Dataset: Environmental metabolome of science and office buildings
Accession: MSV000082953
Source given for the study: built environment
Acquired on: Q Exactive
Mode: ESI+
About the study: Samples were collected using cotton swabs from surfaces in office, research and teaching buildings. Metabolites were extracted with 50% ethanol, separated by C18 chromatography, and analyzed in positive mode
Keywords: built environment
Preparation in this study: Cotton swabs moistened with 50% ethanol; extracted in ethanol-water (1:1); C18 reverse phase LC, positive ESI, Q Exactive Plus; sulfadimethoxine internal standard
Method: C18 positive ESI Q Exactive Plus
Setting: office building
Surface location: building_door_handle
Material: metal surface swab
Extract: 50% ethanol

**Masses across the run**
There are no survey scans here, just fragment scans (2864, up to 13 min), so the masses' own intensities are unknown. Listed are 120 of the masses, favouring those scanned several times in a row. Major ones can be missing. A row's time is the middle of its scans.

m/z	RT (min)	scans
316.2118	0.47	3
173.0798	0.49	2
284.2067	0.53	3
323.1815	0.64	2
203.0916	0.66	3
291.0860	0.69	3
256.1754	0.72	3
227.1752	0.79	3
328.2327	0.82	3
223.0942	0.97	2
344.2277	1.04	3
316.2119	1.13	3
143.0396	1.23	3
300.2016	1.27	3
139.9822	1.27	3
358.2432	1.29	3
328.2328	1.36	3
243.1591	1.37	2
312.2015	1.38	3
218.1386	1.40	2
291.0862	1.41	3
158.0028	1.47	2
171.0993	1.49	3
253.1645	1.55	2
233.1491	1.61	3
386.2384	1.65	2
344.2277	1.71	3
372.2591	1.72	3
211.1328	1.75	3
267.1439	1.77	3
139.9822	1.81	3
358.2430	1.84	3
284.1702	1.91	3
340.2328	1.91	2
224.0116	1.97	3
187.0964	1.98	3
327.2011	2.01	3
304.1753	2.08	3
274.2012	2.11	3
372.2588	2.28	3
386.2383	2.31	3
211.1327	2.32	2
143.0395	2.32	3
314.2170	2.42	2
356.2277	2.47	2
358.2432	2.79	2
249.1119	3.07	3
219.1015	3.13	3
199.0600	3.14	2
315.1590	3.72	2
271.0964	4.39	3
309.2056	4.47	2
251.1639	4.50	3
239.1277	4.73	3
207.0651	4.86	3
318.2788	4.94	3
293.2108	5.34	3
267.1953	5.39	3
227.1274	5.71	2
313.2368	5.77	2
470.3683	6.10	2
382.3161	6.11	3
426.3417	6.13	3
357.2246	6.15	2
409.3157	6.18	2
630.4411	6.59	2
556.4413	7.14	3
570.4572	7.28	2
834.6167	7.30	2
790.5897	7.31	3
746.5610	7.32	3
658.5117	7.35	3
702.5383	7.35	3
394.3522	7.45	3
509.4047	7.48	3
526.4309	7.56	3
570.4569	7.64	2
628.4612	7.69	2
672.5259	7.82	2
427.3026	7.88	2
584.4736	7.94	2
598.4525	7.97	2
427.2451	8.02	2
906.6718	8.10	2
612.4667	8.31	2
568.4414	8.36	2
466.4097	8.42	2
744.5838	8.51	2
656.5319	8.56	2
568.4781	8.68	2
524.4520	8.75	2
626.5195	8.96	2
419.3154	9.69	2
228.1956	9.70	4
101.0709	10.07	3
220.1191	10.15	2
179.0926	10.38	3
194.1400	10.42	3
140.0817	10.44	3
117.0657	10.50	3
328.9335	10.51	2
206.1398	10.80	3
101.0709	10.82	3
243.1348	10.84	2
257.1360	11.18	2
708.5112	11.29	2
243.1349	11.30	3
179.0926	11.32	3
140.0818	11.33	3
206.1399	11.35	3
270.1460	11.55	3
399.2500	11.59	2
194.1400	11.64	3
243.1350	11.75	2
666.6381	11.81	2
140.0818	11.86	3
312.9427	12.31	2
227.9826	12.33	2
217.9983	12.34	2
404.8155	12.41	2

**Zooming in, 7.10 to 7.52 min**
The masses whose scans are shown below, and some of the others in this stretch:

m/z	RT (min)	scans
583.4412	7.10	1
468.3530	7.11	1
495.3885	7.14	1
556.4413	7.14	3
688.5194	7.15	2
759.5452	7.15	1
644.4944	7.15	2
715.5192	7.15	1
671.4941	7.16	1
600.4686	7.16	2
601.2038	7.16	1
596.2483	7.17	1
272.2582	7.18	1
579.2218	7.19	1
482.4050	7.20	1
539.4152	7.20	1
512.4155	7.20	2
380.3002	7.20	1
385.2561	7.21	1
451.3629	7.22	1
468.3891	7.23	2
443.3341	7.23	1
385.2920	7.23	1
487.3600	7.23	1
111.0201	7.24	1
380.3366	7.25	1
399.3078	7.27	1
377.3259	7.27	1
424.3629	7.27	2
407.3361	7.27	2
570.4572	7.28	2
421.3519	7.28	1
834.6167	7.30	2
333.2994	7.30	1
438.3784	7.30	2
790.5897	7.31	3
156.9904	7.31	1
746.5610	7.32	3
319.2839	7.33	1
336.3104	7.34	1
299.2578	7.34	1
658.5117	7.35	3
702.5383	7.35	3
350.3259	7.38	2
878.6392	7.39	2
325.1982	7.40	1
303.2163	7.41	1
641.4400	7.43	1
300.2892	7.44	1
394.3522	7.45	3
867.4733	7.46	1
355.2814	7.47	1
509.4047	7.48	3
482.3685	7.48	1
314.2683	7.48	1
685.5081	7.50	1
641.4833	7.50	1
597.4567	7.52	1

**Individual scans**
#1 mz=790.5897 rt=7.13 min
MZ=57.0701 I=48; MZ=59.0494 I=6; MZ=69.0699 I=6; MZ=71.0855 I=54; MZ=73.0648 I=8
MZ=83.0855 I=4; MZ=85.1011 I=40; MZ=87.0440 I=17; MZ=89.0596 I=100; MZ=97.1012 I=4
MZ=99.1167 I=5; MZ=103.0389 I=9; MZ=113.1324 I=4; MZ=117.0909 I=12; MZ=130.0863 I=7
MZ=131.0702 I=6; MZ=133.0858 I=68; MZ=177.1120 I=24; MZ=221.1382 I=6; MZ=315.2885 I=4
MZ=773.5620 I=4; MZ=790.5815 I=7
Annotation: C39H84NO14+; most likely C39H80O14 as [M+NH4]+. No structure assigned.
Assigned peaks:
  57.0701 C4H9+
  59.0494 C3H7O+
  69.0699 C5H9+
  71.0855 C5H11+
  73.0648 C4H9O+
  83.0855 C6H11+
  85.1011 C6H13+
  87.0440 C4H7O2+
  89.0596 C4H9O2+
  97.1012 C7H13+
  99.1167 C7H15+
  103.0389 C4H7O3+
  113.1324 C8H17+
  117.0909 C6H13O2+
  131.0702 C6H11O3+
  133.0858 C6H13O3+
  177.1120 C8H17O4+
  221.1382 C10H21O5+
  773.5620 C39H81O14+
  790.5815 precursor
Possible structures for C39H80O14 [M+NH4]+ (probability):
  CCCCCCCCCCCCCOCCOCCOCCOCCOCCOCCOCCOCCOCCOCCOCCOCCOCCO: 0.26
  CC(C)CCCCCCCCCCOCCOCCOCCOCCOCCOCCOCCOCCOCCOCCOCCOCCOCCO: 0.05
  other: 0.69

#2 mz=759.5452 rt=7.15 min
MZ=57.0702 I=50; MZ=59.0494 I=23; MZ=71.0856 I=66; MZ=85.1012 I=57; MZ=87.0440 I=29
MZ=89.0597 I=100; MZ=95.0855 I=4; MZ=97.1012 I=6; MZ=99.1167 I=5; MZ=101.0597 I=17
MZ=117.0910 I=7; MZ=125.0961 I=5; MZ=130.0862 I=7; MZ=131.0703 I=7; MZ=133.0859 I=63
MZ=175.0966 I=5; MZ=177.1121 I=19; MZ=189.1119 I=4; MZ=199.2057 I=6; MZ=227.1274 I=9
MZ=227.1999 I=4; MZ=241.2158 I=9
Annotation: Tentatively CCCCCCCCCCCCOCCOCCOCCOCCOCCOCCOCCOCCOCCOCCOCCOCCOCCO or a related isomer (C38H78O14, [M+H]+).
Assigned peaks:
  57.0702 C4H9+
  59.0494 C3H7O+
  71.0856 C5H11+
  85.1012 C6H13+
  87.0440 C4H7O2+
  89.0597 C4H9O2+
  95.0855 C7H11+
  97.1012 C7H13+
  99.1167 C7H15+
  101.0597 C5H9O2+
  117.0910 C6H13O2+
  125.0961 C8H13O+
  131.0703 C6H11O3+
  133.0859 C6H13O3+
  175.0966 C8H15O4+
  177.1121 C8H17O4+
  189.1119 C9H17O4+
  199.2057 C13H27O+
  227.1274 C12H19O4+
  227.1999 C14H27O2+
  241.2158 C15H29O2+

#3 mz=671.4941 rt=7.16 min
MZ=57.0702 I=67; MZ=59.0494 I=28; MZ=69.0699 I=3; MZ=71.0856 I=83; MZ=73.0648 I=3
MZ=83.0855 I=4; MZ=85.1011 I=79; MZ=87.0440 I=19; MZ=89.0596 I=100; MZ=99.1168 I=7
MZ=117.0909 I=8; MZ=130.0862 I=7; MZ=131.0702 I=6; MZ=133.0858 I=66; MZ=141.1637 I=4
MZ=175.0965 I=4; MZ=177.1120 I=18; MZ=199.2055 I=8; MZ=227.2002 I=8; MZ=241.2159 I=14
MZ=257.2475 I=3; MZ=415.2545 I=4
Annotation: Tentatively CCCCCCCCCCCCOCCOCCOCCOCCOCCOCCOCCOCCOCCOCCOCCO or a related isomer (C34H70O12, [M+H]+).
Assigned peaks:
  57.0702 C4H9+
  59.0494 C3H7O+
  71.0856 C5H11+
  83.0855 C6H11+
  85.1011 C6H13+
  87.0440 C4H7O2+
  89.0596 C4H9O2+
  99.1168 C7H15+
  117.0909 C6H13O2+
  131.0702 C6H11O3+
  133.0858 C6H13O3+
  141.1637 C10H21+
  175.0965 C8H15O4+
  177.1120 C8H17O4+
  199.2055 C13H27O+
  227.2002 C14H27O2+
  241.2159 C15H29O2+

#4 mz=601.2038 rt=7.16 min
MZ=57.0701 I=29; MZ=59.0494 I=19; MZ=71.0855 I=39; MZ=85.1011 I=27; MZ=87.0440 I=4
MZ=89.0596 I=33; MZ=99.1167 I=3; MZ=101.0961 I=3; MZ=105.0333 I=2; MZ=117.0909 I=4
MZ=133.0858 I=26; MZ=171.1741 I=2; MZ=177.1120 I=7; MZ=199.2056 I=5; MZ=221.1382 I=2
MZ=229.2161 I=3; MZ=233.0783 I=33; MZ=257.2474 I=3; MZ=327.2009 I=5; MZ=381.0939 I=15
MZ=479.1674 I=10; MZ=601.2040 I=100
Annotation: C32H34NaO10+; most likely C32H34O10 as [M+Na]+. No structure assigned. Another ion of the same compound would help confirm this.
Assigned peaks:
  57.0701 C4H9+
  59.0494 C3H7O+
  71.0855 C5H11+
  85.1011 C6H13+
  87.0440 C4H7O2+
  89.0596 C4H9O2+
  99.1167 C7H15+
  101.0961 C6H13O+
  105.0333 C7H5O+
  117.0909 C6H13O2+
  133.0858 C6H13O3+
  171.1741 C11H23O+
  177.1120 C8H17O4+
  221.1382 C10H21O5+
  233.0783 C11H14NaO4+
  381.0939 C19H18NaO7+
  479.1674 C25H28NaO8+
  601.2040 precursor

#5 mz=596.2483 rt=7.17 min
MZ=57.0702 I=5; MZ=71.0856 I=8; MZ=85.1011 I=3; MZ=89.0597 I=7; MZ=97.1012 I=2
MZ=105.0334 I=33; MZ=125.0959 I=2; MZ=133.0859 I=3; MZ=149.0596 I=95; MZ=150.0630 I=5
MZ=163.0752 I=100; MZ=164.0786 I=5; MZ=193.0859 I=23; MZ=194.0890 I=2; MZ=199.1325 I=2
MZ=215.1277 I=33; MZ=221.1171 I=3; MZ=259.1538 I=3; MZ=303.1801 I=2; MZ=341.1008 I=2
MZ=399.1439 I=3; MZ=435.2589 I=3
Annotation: Elutes with scan 4, and together they fit one molecule, C32H34O10, as [M+Na]+ there and [M+NH4]+ here. That would make the ion C32H38NO10+.
Assigned peaks:
  57.0702 C4H9+
  71.0856 C5H11+
  89.0597 C4H9O2+
  105.0334 C7H5O+
  149.0596 C9H9O2+
  163.0752 C10H11O2+
  193.0859 C11H13O3+
  215.1277 C11H19O4+

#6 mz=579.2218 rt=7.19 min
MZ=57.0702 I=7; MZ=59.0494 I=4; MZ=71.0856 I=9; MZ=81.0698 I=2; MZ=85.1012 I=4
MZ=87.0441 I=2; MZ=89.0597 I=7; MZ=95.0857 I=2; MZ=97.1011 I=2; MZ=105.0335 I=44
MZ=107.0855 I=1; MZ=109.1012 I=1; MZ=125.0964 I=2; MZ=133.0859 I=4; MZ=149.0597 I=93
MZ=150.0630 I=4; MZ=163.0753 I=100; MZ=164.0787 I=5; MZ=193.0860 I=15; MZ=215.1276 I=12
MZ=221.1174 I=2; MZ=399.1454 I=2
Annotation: Appears at about the same time as scan 4, and the two masses fit one molecule, C32H34O10, as [M+Na]+ there and [M+H]+ here. The ion is then C32H35O10+.
Assigned peaks:
  57.0702 C4H9+
  59.0494 C3H7O+
  71.0856 C5H11+
  89.0597 C4H9O2+
  105.0335 C7H5O+
  133.0859 C6H13O3+
  149.0597 C9H9O2+
  163.0753 C10H11O2+
  193.0860 C11H13O3+
  215.1276 C11H19O4+

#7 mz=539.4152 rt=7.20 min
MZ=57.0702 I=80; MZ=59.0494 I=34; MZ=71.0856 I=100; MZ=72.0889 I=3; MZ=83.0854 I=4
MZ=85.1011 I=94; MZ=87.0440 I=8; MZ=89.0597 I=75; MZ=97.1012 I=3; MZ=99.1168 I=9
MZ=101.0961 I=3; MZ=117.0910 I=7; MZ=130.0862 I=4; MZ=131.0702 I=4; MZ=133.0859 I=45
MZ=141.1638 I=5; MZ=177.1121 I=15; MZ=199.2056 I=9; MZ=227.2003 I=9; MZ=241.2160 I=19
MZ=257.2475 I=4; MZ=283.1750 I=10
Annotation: Tentatively Octaethylene glycol monododecyl ether, CCCCCCCCCCCCOCCOCCOCCOCCOCCOCCOCCOCCO or a related isomer (C28H58O9, [M+H]+). Likely class: Organooxygen compounds.
Assigned peaks:
  57.0702 C4H9+
  59.0494 C3H7O+
  71.0856 C5H11+
  83.0854 C6H11+
  85.1011 C6H13+
  87.0440 C4H7O2+
  89.0597 C4H9O2+
  99.1168 C7H15+
  117.0910 C6H13O2+
  131.0702 C6H11O3+
  133.0859 C6H13O3+
  141.1638 C10H21+
  177.1121 C8H17O4+
  199.2056 C13H27O+
  227.2003 C14H27O2+
  241.2160 C15H29O2+
  257.2475 C16H33O2+
  283.1750 C12H27O7+

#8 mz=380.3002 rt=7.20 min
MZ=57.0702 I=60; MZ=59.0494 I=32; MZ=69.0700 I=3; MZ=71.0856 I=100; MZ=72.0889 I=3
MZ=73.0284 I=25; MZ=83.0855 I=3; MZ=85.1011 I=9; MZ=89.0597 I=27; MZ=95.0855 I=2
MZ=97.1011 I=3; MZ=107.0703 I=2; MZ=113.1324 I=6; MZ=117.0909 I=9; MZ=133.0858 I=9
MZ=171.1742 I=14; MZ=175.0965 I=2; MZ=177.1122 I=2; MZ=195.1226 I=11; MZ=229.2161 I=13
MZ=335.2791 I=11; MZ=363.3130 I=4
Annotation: C19H42NO6+; most likely C19H38O6 as [M+NH4]+. No structure assigned.
Assigned peaks:
  57.0702 C4H9+
  59.0494 C3H7O+
  71.0856 C5H11+
  73.0284 C3H5O2+
  85.1011 C6H13+
  89.0597 C4H9O2+
  113.1324 C8H17+
  117.0909 C6H13O2+
  133.0858 C6H13O3+
  171.1742 C11H23O+
  195.1226 C8H19O5+
  229.2161 C14H29O2+
  335.2791 C18H39O5+

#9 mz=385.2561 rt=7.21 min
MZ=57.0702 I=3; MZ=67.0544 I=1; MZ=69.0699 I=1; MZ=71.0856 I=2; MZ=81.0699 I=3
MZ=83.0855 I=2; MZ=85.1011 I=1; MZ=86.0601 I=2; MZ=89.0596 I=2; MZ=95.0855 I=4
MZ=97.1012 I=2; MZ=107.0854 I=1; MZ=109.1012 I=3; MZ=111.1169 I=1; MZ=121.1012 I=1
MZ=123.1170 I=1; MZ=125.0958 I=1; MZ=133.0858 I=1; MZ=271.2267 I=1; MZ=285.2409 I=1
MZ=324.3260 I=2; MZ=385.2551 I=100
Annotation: Elutes with scan 8, and the two masses fit one molecule, C19H38O6, as [M+NH4]+ there and [M+Na]+ here. That would make the ion C19H38NaO6+.
Assigned peaks:
  57.0702 C4H9+
  67.0544 C5H7+
  69.0699 C5H9+
  71.0856 C5H11+
  81.0699 C6H9+
  83.0855 C6H11+
  85.1011 C6H13+
  89.0596 C4H9O2+
  95.0855 C7H11+
  97.1012 C7H13+
  107.0854 C8H11+
  109.1012 C8H13+
  111.1169 C8H15+
  121.1012 C9H13+
  123.1170 C9H15+
  125.0958 C8H13O+
  133.0858 C6H13O3+
  271.2267 C16H31O3+
  385.2551 precursor

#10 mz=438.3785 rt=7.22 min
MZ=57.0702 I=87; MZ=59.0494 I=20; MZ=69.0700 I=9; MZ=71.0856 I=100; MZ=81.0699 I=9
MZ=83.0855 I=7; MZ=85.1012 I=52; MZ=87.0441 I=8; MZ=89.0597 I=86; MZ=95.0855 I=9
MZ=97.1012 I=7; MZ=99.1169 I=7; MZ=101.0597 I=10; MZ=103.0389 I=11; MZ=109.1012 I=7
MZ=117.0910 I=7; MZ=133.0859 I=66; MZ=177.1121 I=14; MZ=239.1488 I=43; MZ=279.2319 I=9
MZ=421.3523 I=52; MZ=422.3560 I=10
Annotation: C23H52NO6+; most likely C23H48O6 as [M+NH4]+. No structure assigned. Likely class: Organooxygen compounds.
Assigned peaks:
  57.0702 C4H9+
  59.0494 C3H7O+
  69.0700 C5H9+
  71.0856 C5H11+
  81.0699 C6H9+
  83.0855 C6H11+
  85.1012 C6H13+
  87.0441 C4H7O2+
  95.0855 C7H11+
  97.1012 C7H13+
  99.1169 C7H15+
  101.0597 C5H9O2+
  103.0389 C4H7O3+
  109.1012 C8H13+
  117.0910 C6H13O2+
  239.1488 C10H23O6+
  421.3523 C23H49O6+

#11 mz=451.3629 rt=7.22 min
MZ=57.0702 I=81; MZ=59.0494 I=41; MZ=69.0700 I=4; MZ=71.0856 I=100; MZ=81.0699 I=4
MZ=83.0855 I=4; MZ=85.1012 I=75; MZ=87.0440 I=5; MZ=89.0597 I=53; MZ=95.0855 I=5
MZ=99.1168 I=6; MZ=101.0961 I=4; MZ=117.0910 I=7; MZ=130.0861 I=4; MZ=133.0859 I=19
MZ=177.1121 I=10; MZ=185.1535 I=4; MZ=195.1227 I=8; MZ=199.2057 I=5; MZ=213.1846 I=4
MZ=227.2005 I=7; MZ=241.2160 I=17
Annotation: Tentatively Hexaethylene glycol monododecyl ether, CCCCCCCCCCCCOCCOCCOCCOCCOCCOCCO or a related isomer (C24H50O7, [M+H]+).
Assigned peaks:
  57.0702 C4H9+
  59.0494 C3H7O+
  71.0856 C5H11+
  83.0855 C6H11+
  85.1012 C6H13+
  87.0440 C4H7O2+
  95.0855 C7H11+
  99.1168 C7H15+
  117.0910 C6H13O2+
  195.1227 C8H19O5+
  199.2057 C13H27O+
  227.2005 C14H27O2+
  241.2160 C15H29O2+

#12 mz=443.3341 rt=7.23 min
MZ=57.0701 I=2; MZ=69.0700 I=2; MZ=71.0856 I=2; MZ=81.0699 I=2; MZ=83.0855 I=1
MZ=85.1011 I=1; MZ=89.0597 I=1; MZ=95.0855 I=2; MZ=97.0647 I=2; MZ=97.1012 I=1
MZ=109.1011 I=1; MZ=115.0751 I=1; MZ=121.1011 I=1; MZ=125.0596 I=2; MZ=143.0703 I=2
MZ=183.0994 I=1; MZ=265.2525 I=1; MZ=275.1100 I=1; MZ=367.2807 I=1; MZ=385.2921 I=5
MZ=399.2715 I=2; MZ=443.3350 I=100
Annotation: Appears at about the same time as scan 10, and together they fit one molecule, C23H48O6, as [M+NH4]+ there and [M+Na]+ here. The ion is then C23H48NaO6+.
Assigned peaks:
  57.0701 C4H9+
  69.0700 C5H9+
  71.0856 C5H11+
  81.0699 C6H9+
  83.0855 C6H11+
  85.1011 C6H13+
  95.0855 C7H11+
  97.0647 C6H9O+
  97.1012 C7H13+
  109.1011 C8H13+
  115.0751 C6H11O2+
  121.1011 C9H13+
  125.0596 C7H9O2+
  143.0703 C7H11O3+
  183.0994 C8H16NaO3+
  367.2807 C20H40NaO4+
  385.2921 C20H42NaO5+
  399.2715 C20H40NaO6+
  443.3350 precursor

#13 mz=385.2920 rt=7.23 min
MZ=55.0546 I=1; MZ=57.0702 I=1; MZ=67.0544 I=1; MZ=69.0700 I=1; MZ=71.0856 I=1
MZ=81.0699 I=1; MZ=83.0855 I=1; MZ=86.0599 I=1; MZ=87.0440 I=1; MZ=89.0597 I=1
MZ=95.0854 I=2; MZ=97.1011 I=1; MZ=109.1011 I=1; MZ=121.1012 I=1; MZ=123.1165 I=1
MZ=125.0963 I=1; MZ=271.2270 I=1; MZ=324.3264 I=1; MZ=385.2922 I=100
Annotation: [M+Na]+ of C20H42O5; probably 3,6,9,12-Tetraoxatetracosan-1-ol, CCCCCCCCCCCCOCCOCCOCCOCCO or a near isomer. Likely class: Organooxygen compounds. Another ion of the same compound would help confirm this.
Assigned peaks:
  55.0546 C4H7+
  57.0702 C4H9+
  67.0544 C5H7+
  69.0700 C5H9+
  71.0856 C5H11+
  81.0699 C6H9+
  83.0855 C6H11+
  87.0440 C4H7O2+
  95.0854 C7H11+
  97.1011 C7H13+
  109.1011 C8H13+
  121.1012 C9H13+
  123.1165 C9H15+
  125.0963 C8H13O+
  271.2270 C16H31O3+
  385.2922 precursor

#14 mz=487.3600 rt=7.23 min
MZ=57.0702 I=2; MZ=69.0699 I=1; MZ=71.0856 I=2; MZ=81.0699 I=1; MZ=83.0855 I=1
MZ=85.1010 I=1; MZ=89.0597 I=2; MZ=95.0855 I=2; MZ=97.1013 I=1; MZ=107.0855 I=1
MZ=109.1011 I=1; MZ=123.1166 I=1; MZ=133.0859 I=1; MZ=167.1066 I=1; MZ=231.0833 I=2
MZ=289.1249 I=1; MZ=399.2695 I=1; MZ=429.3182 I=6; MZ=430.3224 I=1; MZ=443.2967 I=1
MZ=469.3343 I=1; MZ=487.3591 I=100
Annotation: Tentatively CCCCCCCCCCCCCOCCOCCOCCOCCOCCOCCO or a related isomer (C25H52O7, [M+Na]+). A better scan would help confirm this.
Assigned peaks:
  57.0702 C4H9+
  69.0699 C5H9+
  71.0856 C5H11+
  81.0699 C6H9+
  83.0855 C6H11+
  85.1010 C6H13+
  95.0855 C7H11+
  97.1013 C7H13+
  107.0855 C8H11+
  109.1011 C8H13+
  123.1166 C9H15+
  167.1066 C10H15O2+
  231.0833 C8H16NaO6+
  289.1249 C11H22NaO7+
  429.3182 C22H46NaO6+
  443.2967 C22H44NaO7+
  487.3591 precursor

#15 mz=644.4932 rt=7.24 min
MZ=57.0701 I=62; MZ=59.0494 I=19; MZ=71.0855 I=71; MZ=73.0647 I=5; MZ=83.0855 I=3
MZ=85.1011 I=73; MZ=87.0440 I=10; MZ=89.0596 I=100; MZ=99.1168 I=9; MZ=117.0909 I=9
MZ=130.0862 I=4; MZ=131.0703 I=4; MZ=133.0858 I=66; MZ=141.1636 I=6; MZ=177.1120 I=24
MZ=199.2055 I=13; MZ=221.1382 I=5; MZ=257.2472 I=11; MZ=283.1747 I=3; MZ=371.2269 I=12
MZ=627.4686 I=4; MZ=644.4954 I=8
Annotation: Tentatively CCCCCCCCCCCCOCCOCCOCCOCCOCCOCCOCCOCCOCCOCCO or a related isomer (C32H66O11, [M+NH4]+).
Assigned peaks:
  57.0701 C4H9+
  59.0494 C3H7O+
  71.0855 C5H11+
  73.0647 C4H9O+
  85.1011 C6H13+
  87.0440 C4H7O2+
  89.0596 C4H9O2+
  99.1168 C7H15+
  117.0909 C6H13O2+
  131.0703 C6H11O3+
  133.0858 C6H13O3+
  141.1636 C10H21+
  177.1120 C8H17O4+
  199.2055 C13H27O+
  221.1382 C10H21O5+
  257.2472 C16H33O2+
  371.2269 C16H35O9+
  627.4686 C32H67O11+
  644.4954 precursor

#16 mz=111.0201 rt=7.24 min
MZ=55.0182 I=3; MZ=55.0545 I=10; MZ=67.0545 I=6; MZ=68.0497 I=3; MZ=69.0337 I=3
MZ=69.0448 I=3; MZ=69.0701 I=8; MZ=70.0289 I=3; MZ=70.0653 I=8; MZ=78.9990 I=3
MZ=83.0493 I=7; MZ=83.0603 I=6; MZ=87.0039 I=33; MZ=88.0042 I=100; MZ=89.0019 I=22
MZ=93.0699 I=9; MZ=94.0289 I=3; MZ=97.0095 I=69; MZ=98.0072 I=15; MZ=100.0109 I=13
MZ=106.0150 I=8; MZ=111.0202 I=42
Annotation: No annotation.

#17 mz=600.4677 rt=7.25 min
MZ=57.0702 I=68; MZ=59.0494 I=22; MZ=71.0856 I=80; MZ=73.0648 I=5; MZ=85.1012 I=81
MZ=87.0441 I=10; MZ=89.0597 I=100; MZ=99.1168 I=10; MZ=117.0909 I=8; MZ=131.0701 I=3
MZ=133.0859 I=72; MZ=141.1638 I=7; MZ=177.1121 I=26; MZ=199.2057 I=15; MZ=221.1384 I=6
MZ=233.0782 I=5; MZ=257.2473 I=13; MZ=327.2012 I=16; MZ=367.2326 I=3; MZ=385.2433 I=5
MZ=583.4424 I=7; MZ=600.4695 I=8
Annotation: Tentatively CCCCCCCCCCOCC(C)OCC(C)OCCOCCOCCOCCOCCOCCOCCO or a related isomer (C30H62O10, [M+NH4]+). Likely class: Organooxygen compounds.
Assigned peaks:
  57.0702 C4H9+
  59.0494 C3H7O+
  71.0856 C5H11+
  73.0648 C4H9O+
  85.1012 C6H13+
  87.0441 C4H7O2+
  89.0597 C4H9O2+
  99.1168 C7H15+
  117.0909 C6H13O2+
  133.0859 C6H13O3+
  141.1638 C10H21+
  177.1121 C8H17O4+
  199.2057 C13H27O+
  221.1384 C10H21O5+
  257.2473 C16H33O2+
  327.2012 C14H31O8+
  385.2433 C17H37O9+
  583.4424 C30H63O10+
  600.4695 precursor

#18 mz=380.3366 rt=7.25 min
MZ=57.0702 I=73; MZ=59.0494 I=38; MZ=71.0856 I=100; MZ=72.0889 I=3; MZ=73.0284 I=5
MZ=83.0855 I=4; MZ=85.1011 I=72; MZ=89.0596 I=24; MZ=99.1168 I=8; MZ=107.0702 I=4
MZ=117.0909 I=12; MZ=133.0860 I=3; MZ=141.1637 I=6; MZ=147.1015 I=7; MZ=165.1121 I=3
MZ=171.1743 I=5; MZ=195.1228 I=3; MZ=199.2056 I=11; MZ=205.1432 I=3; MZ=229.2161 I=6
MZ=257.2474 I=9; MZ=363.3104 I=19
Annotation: Comes out with scan 13, and together they fit one molecule, C20H42O5, as [M+Na]+ there and [M+NH4]+ here. Without that clue: Tentatively 2-[2-[2-[2-(5-methylundecoxy)ethoxy]ethoxy]ethoxy]ethanol, CCCCCCC(C)CCCCOCCOCCOCCOCCO or a related isomer (C20H42O5, [M+NH4]+). Likely class: Organooxygen compounds.
Assigned peaks:
  57.0702 C4H9+
  59.0494 C3H7O+
  71.0856 C5H11+
  73.0284 C3H5O2+
  85.1011 C6H13+
  99.1168 C7H15+
  107.0702 C4H11O3+
  117.0909 C6H13O2+
  141.1637 C10H21+
  147.1015 C7H15O3+
  171.1743 C11H23O+
  199.2056 C13H27O+
  363.3104 C20H43O5+

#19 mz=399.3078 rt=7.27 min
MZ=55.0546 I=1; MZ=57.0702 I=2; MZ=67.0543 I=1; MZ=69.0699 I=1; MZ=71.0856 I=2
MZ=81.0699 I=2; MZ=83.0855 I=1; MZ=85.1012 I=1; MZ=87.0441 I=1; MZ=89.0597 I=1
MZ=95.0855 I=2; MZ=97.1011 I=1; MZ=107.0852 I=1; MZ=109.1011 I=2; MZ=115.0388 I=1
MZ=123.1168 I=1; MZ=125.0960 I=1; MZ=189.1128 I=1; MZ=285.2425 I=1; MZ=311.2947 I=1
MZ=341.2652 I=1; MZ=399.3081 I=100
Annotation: Ion formula probably C21H44NaO5+. Another ion of the same compound would help confirm this.
Assigned peaks:
  55.0546 C4H7+
  57.0702 C4H9+
  67.0543 C5H7+
  69.0699 C5H9+
  71.0856 C5H11+
  81.0699 C6H9+
  83.0855 C6H11+
  85.1012 C6H13+
  87.0441 C4H7O2+
  95.0855 C7H11+
  97.1011 C7H13+
  107.0852 C8H11+
  109.1011 C8H13+
  115.0388 C5H7O3+
  123.1168 C9H15+
  125.0960 C8H13O+
  189.1128 C9H17O4+
  285.2425 C17H33O3+
  311.2947 C20H39O2+
  341.2652 C18H38NaO4+
  399.3081 precursor

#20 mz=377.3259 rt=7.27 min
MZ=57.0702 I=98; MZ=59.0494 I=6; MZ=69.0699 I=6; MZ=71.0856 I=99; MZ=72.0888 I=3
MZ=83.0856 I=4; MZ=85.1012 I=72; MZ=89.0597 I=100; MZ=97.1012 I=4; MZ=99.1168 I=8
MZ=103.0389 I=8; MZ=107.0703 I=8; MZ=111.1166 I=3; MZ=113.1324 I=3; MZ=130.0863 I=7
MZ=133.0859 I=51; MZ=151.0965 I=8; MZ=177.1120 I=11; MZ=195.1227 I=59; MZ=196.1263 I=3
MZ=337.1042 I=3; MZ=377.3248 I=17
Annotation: The ion is C21H45O5+. Likely class: Organooxygen compounds.
Assigned peaks:
  57.0702 C4H9+
  59.0494 C3H7O+
  69.0699 C5H9+
  71.0856 C5H11+
  85.1012 C6H13+
  99.1168 C7H15+
  103.0389 C4H7O3+
  107.0703 C4H11O3+
  151.0965 C6H15O4+
  195.1227 C8H19O5+
  377.3248 precursor

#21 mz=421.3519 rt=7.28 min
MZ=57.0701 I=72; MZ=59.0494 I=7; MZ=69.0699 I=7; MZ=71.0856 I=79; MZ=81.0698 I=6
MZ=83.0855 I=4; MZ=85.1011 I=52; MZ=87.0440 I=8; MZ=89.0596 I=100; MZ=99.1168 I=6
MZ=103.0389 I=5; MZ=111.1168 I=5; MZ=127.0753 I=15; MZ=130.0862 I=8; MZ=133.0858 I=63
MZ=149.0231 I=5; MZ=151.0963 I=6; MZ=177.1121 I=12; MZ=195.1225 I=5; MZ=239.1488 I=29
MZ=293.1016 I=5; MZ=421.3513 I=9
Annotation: Comes out with scan 10, and the two masses fit one molecule, C23H48O6, as [M+NH4]+ there and [M+H]+ here. That would make the ion C23H49O6+.
Assigned peaks:
  57.0701 C4H9+
  59.0494 C3H7O+
  69.0699 C5H9+
  71.0856 C5H11+
  83.0855 C6H11+
  85.1011 C6H13+
  87.0440 C4H7O2+
  99.1168 C7H15+
  111.1168 C8H15+
  151.0963 C6H15O4+
  195.1225 C8H19O5+
  239.1488 C10H23O6+
  421.3513 precursor

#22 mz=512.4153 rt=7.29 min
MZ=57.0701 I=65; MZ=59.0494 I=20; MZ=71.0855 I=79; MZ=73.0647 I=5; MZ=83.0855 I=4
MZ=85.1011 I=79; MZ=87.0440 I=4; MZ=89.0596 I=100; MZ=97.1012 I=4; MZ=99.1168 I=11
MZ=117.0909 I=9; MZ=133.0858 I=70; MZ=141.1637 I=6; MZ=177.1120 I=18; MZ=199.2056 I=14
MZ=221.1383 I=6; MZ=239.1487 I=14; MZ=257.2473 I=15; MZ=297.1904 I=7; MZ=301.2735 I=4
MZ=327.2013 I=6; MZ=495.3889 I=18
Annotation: Tentatively Dodecylheptaglycol, CCCCCCCCCCCCOCCOCCOCCOCCOCCOCCOCCO or a related isomer (C26H54O8, [M+NH4]+).
Assigned peaks:
  57.0701 C4H9+
  59.0494 C3H7O+
  71.0855 C5H11+
  73.0647 C4H9O+
  83.0855 C6H11+
  85.1011 C6H13+
  87.0440 C4H7O2+
  89.0596 C4H9O2+
  99.1168 C7H15+
  117.0909 C6H13O2+
  133.0858 C6H13O3+
  141.1637 C10H21+
  177.1120 C8H17O4+
  199.2056 C13H27O+
  221.1383 C10H21O5+
  239.1487 C10H23O6+
  257.2473 C16H33O2+
  297.1904 C13H29O7+
  327.2013 C14H31O8+
  495.3889 C26H55O8+

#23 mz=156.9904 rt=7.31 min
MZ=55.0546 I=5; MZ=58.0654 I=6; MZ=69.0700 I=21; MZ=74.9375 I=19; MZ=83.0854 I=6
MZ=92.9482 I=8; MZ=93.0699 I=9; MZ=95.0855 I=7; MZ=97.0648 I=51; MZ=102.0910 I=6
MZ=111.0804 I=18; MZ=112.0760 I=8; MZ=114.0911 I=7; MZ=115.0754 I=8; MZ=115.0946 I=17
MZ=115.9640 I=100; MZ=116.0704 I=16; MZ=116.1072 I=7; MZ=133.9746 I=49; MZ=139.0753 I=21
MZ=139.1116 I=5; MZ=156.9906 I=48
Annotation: Likely inorganic or metal-containing ion. A better scan would help confirm this.

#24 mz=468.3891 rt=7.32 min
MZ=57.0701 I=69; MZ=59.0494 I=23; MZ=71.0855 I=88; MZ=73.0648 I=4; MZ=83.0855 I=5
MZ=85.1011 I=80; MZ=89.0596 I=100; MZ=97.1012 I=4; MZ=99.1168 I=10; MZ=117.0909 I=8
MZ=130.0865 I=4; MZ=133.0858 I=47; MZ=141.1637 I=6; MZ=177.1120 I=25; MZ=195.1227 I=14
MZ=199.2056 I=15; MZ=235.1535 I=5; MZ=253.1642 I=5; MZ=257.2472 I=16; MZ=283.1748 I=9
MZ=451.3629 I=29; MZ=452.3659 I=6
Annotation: Elutes with scan 11, and the two masses fit one molecule, C24H50O7, as [M+H]+ there and [M+NH4]+ here. Tentatively Hexaethylene glycol monododecyl ether, CCCCCCCCCCCCOCCOCCOCCOCCOCCOCCO or a related isomer (C24H50O7, [M+NH4]+). Likely class: Organooxygen compounds.
Assigned peaks:
  57.0701 C4H9+
  59.0494 C3H7O+
  71.0855 C5H11+
  73.0648 C4H9O+
  83.0855 C6H11+
  85.1011 C6H13+
  97.1012 C7H13+
  99.1168 C7H15+
  117.0909 C6H13O2+
  141.1637 C10H21+
  195.1227 C8H19O5+
  199.2056 C13H27O+
  235.1535 C11H23O5+
  253.1642 C11H25O6+
  257.2472 C16H33O2+
  283.1748 C12H27O7+
  451.3629 C24H51O7+

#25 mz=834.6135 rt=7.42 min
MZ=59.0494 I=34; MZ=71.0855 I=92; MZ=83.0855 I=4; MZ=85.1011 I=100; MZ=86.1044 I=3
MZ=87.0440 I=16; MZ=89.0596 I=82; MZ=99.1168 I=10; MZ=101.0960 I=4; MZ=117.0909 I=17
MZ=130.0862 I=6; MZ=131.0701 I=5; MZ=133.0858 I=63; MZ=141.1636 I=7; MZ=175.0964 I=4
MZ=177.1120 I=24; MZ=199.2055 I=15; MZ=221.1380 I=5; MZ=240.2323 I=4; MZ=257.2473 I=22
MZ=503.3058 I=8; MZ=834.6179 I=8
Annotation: Tentatively CCCCCCCCCCCCCOCCOCCOCCOCCOCCOCCOCCOCCOCCOCCOCCOCCOCCOCCO or a related isomer (C41H84O15, [M+NH4]+). Likely class: Organooxygen compounds.
Assigned peaks:
  59.0494 C3H7O+
  71.0855 C5H11+
  83.0855 C6H11+
  85.1011 C6H13+
  87.0440 C4H7O2+
  89.0596 C4H9O2+
  99.1168 C7H15+
  117.0909 C6H13O2+
  131.0701 C6H11O3+
  133.0858 C6H13O3+
  141.1636 C10H21+
  175.0964 C8H15O4+
  177.1120 C8H17O4+
  199.2055 C13H27O+
  221.1380 C10H21O5+
  257.2473 C16H33O2+
  503.3058 C22H47O12+
  834.6179 precursor
Possible structures for C41H84O15 [M+NH4]+ (probability):
  CCCCCCCCCCCCCOCCOCCOCCOCCOCCOCCOCCOCCOCCOCCOCCOCCOCCOCCO: 0.15
  CCCCCCCCCCOCC(C)OCC(C)OCC(C)OCCOCCOCCOCCOCCOCCOCCOCCOCCOCCOCCO (in silico): 0.10
  other: 0.75

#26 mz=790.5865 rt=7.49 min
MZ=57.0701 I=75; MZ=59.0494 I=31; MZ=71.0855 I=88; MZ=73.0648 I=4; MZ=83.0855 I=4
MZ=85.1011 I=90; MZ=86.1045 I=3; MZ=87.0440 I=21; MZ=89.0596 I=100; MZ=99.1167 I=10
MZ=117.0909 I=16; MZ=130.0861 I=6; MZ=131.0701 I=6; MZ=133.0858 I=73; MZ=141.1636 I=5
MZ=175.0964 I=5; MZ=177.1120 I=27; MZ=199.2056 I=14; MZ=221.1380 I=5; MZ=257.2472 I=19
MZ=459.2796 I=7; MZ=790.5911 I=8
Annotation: C39H84NO14+; most likely C39H80O14 as [M+NH4]+. No structure assigned. Likely class: Organooxygen compounds.
Assigned peaks:
  57.0701 C4H9+
  59.0494 C3H7O+
  71.0855 C5H11+
  85.1011 C6H13+
  87.0440 C4H7O2+
  89.0596 C4H9O2+
  99.1167 C7H15+
  117.0909 C6H13O2+
  131.0701 C6H11O3+
  133.0858 C6H13O3+
  141.1636 C10H21+
  175.0964 C8H15O4+
  177.1120 C8H17O4+
  199.2056 C13H27O+
  221.1380 C10H21O5+
  257.2472 C16H33O2+
  459.2796 C20H43O11+
  790.5911 precursor
Possible structures for C39H80O14 [M+NH4]+ (probability):
  CCCCCCCCCCCCCOCCOCCOCCOCCOCCOCCOCCOCCOCCOCCOCCOCCOCCO: 0.26
  CC(C)CCCCCCCCCCOCCOCCOCCOCCOCCOCCOCCOCCOCCOCCOCCOCCOCCO: 0.05
  other: 0.69

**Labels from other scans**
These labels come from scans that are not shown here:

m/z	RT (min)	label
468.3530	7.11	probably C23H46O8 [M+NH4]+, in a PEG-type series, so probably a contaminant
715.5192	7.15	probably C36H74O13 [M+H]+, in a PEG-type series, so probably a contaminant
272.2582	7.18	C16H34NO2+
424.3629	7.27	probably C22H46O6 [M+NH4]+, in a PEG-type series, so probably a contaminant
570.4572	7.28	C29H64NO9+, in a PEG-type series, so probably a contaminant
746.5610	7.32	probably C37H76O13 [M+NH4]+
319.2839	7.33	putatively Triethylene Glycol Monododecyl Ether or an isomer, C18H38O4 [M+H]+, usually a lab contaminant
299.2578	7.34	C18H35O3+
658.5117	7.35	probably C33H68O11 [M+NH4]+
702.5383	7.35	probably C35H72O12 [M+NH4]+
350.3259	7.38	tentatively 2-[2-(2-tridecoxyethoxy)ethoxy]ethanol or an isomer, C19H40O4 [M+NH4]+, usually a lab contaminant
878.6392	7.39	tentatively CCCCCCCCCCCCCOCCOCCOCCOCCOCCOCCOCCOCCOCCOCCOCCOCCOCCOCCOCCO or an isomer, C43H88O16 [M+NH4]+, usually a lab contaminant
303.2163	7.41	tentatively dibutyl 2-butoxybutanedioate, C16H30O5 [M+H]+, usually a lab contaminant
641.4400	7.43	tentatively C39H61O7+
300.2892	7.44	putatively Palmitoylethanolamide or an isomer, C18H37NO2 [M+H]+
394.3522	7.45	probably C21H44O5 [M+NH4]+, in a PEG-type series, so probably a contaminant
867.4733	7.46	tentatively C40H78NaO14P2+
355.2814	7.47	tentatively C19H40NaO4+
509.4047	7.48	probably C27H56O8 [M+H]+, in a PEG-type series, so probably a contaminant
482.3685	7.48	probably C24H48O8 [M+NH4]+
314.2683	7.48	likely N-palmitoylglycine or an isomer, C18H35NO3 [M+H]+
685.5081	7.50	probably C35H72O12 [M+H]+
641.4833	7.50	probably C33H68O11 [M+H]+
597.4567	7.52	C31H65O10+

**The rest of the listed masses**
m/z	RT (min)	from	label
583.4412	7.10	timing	probably [M+H]+ of the molecule that gives 600.4686 (tentatively CCCCCCCCCCOCC(C)OCC(C)OCCOCCOCCOCCOCCOCCOCCO or an isomer), usually a lab contaminant
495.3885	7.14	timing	probably [M+H]+ of the molecule that gives 512.4155 (tentatively Dodecylheptaglycol or an isomer), usually a lab contaminant
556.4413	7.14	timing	probably [M+NH4]+ of the molecule that gives 539.4152 (tentatively Octaethylene glycol monododecyl ether or an isomer), usually a lab contaminant
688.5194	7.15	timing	probably [M+NH4]+ of the molecule that gives 671.4941 (C34H70O12), usually a lab contaminant
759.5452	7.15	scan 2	tentatively CCCCCCCCCCCCOCCOCCOCCOCCOCCOCCOCCOCCOCCOCCOCCOCCOCCO or an isomer, C38H78O14 [M+H]+, usually a lab contaminant
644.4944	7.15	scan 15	tentatively CCCCCCCCCCCCOCCOCCOCCOCCOCCOCCOCCOCCOCCOCCO or an isomer, C32H66O11 [M+NH4]+, usually a lab contaminant
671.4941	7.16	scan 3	tentatively CCCCCCCCCCCCOCCOCCOCCOCCOCCOCCOCCOCCOCCOCCOCCO or an isomer, C34H70O12 [M+H]+, usually a lab contaminant
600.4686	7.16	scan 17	tentatively CCCCCCCCCCOCC(C)OCC(C)OCCOCCOCCOCCOCCOCCOCCO or an isomer, C30H62O10 [M+NH4]+, usually a lab contaminant
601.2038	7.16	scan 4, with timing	probably [M+Na]+ of the molecule that gives 596.2483 (C32H34O10)
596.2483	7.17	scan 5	probably C32H34O10 [M+NH4]+
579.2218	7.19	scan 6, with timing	probably [M+H]+ of the molecule that gives 596.2483 (C32H34O10)
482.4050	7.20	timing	probably [M+NH4]+ of the molecule that gives 487.3600 (tentatively CCCCCCCCCCCCCOCCOCCOCCOCCOCCOCCO or an isomer), usually a lab contaminant
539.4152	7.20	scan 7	tentatively Octaethylene glycol monododecyl ether or an isomer, C28H58O9 [M+H]+, usually a lab contaminant
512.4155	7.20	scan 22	tentatively Dodecylheptaglycol or an isomer, C26H54O8 [M+NH4]+, usually a lab contaminant
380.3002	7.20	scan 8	probably C19H38O6 [M+NH4]+, in a PEG-type series, so probably a contaminant
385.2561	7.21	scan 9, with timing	probably [M+Na]+ of the molecule that gives 380.3002 (C19H38O6), in a PEG-type series, so probably a contaminant
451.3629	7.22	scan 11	tentatively Hexaethylene glycol monododecyl ether or an isomer, C24H50O7 [M+H]+, usually a lab contaminant
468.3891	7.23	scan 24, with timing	probably [M+NH4]+ of the molecule that gives 451.3629 (tentatively Hexaethylene glycol monododecyl ether or an isomer), usually a lab contaminant
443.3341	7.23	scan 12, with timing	probably [M+Na]+ of the molecule that gives 438.3784 (C23H48O6), in a PEG-type series, so probably a contaminant
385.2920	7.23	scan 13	likely 3,6,9,12-Tetraoxatetracosan-1-ol or an isomer, C20H42O5 [M+Na]+, usually a lab contaminant
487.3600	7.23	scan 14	tentatively CCCCCCCCCCCCCOCCOCCOCCOCCOCCOCCO or an isomer, C25H52O7 [M+Na]+, usually a lab contaminant
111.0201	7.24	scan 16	unknown
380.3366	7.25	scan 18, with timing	tentatively 2-[2-[2-[2-(5-methylundecoxy)ethoxy]ethoxy]ethoxy]ethanol or an isomer, C20H42O5 [M+NH4]+, usually a lab contaminant, though it may just be [M+NH4]+ of the molecule that gives 385.2920 (likely 3,6,9,12-Tetraoxatetracosan-1-ol or an isomer), usually a lab contaminant
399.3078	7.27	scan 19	tentatively C21H44NaO5+
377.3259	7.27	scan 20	C21H45O5+
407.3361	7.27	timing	probably [M+H]+ of the molecule that gives 424.3629 (C22H46O6), in a PEG-type series, so probably a contaminant
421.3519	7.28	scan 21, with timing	probably [M+H]+ of the molecule that gives 438.3784 (C23H48O6), in a PEG-type series, so probably a contaminant
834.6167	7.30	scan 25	tentatively CCCCCCCCCCCCCOCCOCCOCCOCCOCCOCCOCCOCCOCCOCCOCCOCCOCCOCCO or an isomer, C41H84O15 [M+NH4]+, usually a lab contaminant
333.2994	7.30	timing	probably [M+H]+ of the molecule that gives 350.3259 (tentatively 2-[2-(2-tridecoxyethoxy)ethoxy]ethanol or an isomer), usually a lab contaminant
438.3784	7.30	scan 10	probably C23H48O6 [M+NH4]+, in a PEG-type series, so probably a contaminant
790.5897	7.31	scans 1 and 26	probably C39H80O14 [M+NH4]+
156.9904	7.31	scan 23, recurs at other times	probably an inorganic or metal-containing ion (perhaps background, or a peak's tail)
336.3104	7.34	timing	probably [M+NH4]+ of the molecule that gives 319.2839 (putatively Triethylene Glycol Monododecyl Ether or an isomer), usually a lab contaminant
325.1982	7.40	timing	probably [M+Na]+ of the molecule that gives 303.2163 (tentatively dibutyl 2-butoxybutanedioate), usually a lab contaminant

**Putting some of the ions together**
- At 7.16 min, 2 masses probably come from one molecule, tentatively CCCCCCCCCCCCOCCOCCOCCOCCOCCOCCOCCOCCOCCOCCOCCO or an isomer (C34H70O12), usually a lab contaminant: 671.4941 [M+H]+ and 688.5194 [M+NH4]+.
- At 7.16 min, 2 masses probably come from one molecule, tentatively CCCCCCCCCCOCC(C)OCC(C)OCCOCCOCCOCCOCCOCCOCCO or an isomer (C30H62O10), usually a lab contaminant: 600.4686 [M+NH4]+ and 583.4412 [M+H]+.
- At 7.17 min, 3 masses probably come from one molecule, C32H34O10: 596.2483 [M+NH4]+, 579.2218 [M+H]+ and 601.2038 [M+Na]+.
- At 7.20 min, 2 masses probably come from one molecule, tentatively Octaethylene glycol monododecyl ether or an isomer (C28H58O9), usually a lab contaminant: 539.4152 [M+H]+ and 556.4413 [M+NH4]+.
- At 7.20 min, 2 masses probably come from one molecule, tentatively Dodecylheptaglycol or an isomer (C26H54O8), usually a lab contaminant: 512.4155 [M+NH4]+ and 495.3885 [M+H]+.
- At 7.20 min, 2 masses probably come from one molecule, C19H38O6, in a PEG-type series, so probably a contaminant: 380.3002 [M+NH4]+ and 385.2561 [M+Na]+.
- At 7.22 min, 2 masses probably come from one molecule, tentatively Hexaethylene glycol monododecyl ether or an isomer (C24H50O7), usually a lab contaminant: 451.3629 [M+H]+ and 468.3891 [M+NH4]+.
- At 7.23 min, 2 masses probably come from one molecule, tentatively CCCCCCCCCCCCCOCCOCCOCCOCCOCCOCCO or an isomer (C25H52O7), usually a lab contaminant: 487.3600 [M+Na]+ and 482.4050 [M+NH4]+.
- At 7.27 min, 2 masses probably come from one molecule, C22H46O6, in a PEG-type series, so probably a contaminant: 424.3629 [M+NH4]+ and 407.3361 [M+H]+.
- At 7.30 min, 3 masses probably come from one molecule, C23H48O6, in a PEG-type series, so probably a contaminant: 438.3784 [M+NH4]+, 421.3519 [M+H]+ and 443.3341 [M+Na]+.
- At 7.33 min, 2 masses probably come from one molecule, putatively Triethylene Glycol Monododecyl Ether or an isomer (C18H38O4), usually a lab contaminant: 319.2839 [M+H]+ and 336.3104 [M+NH4]+.
- At 7.38 min, 2 masses probably come from one molecule, tentatively 2-[2-(2-tridecoxyethoxy)ethoxy]ethanol or an isomer (C19H40O4), usually a lab contaminant: 350.3259 [M+NH4]+ and 333.2994 [M+H]+.
- At 7.41 min, 2 masses probably come from one molecule, tentatively dibutyl 2-butoxybutanedioate (C16H30O5), usually a lab contaminant: 303.2163 [M+H]+ and 325.1982 [M+Na]+.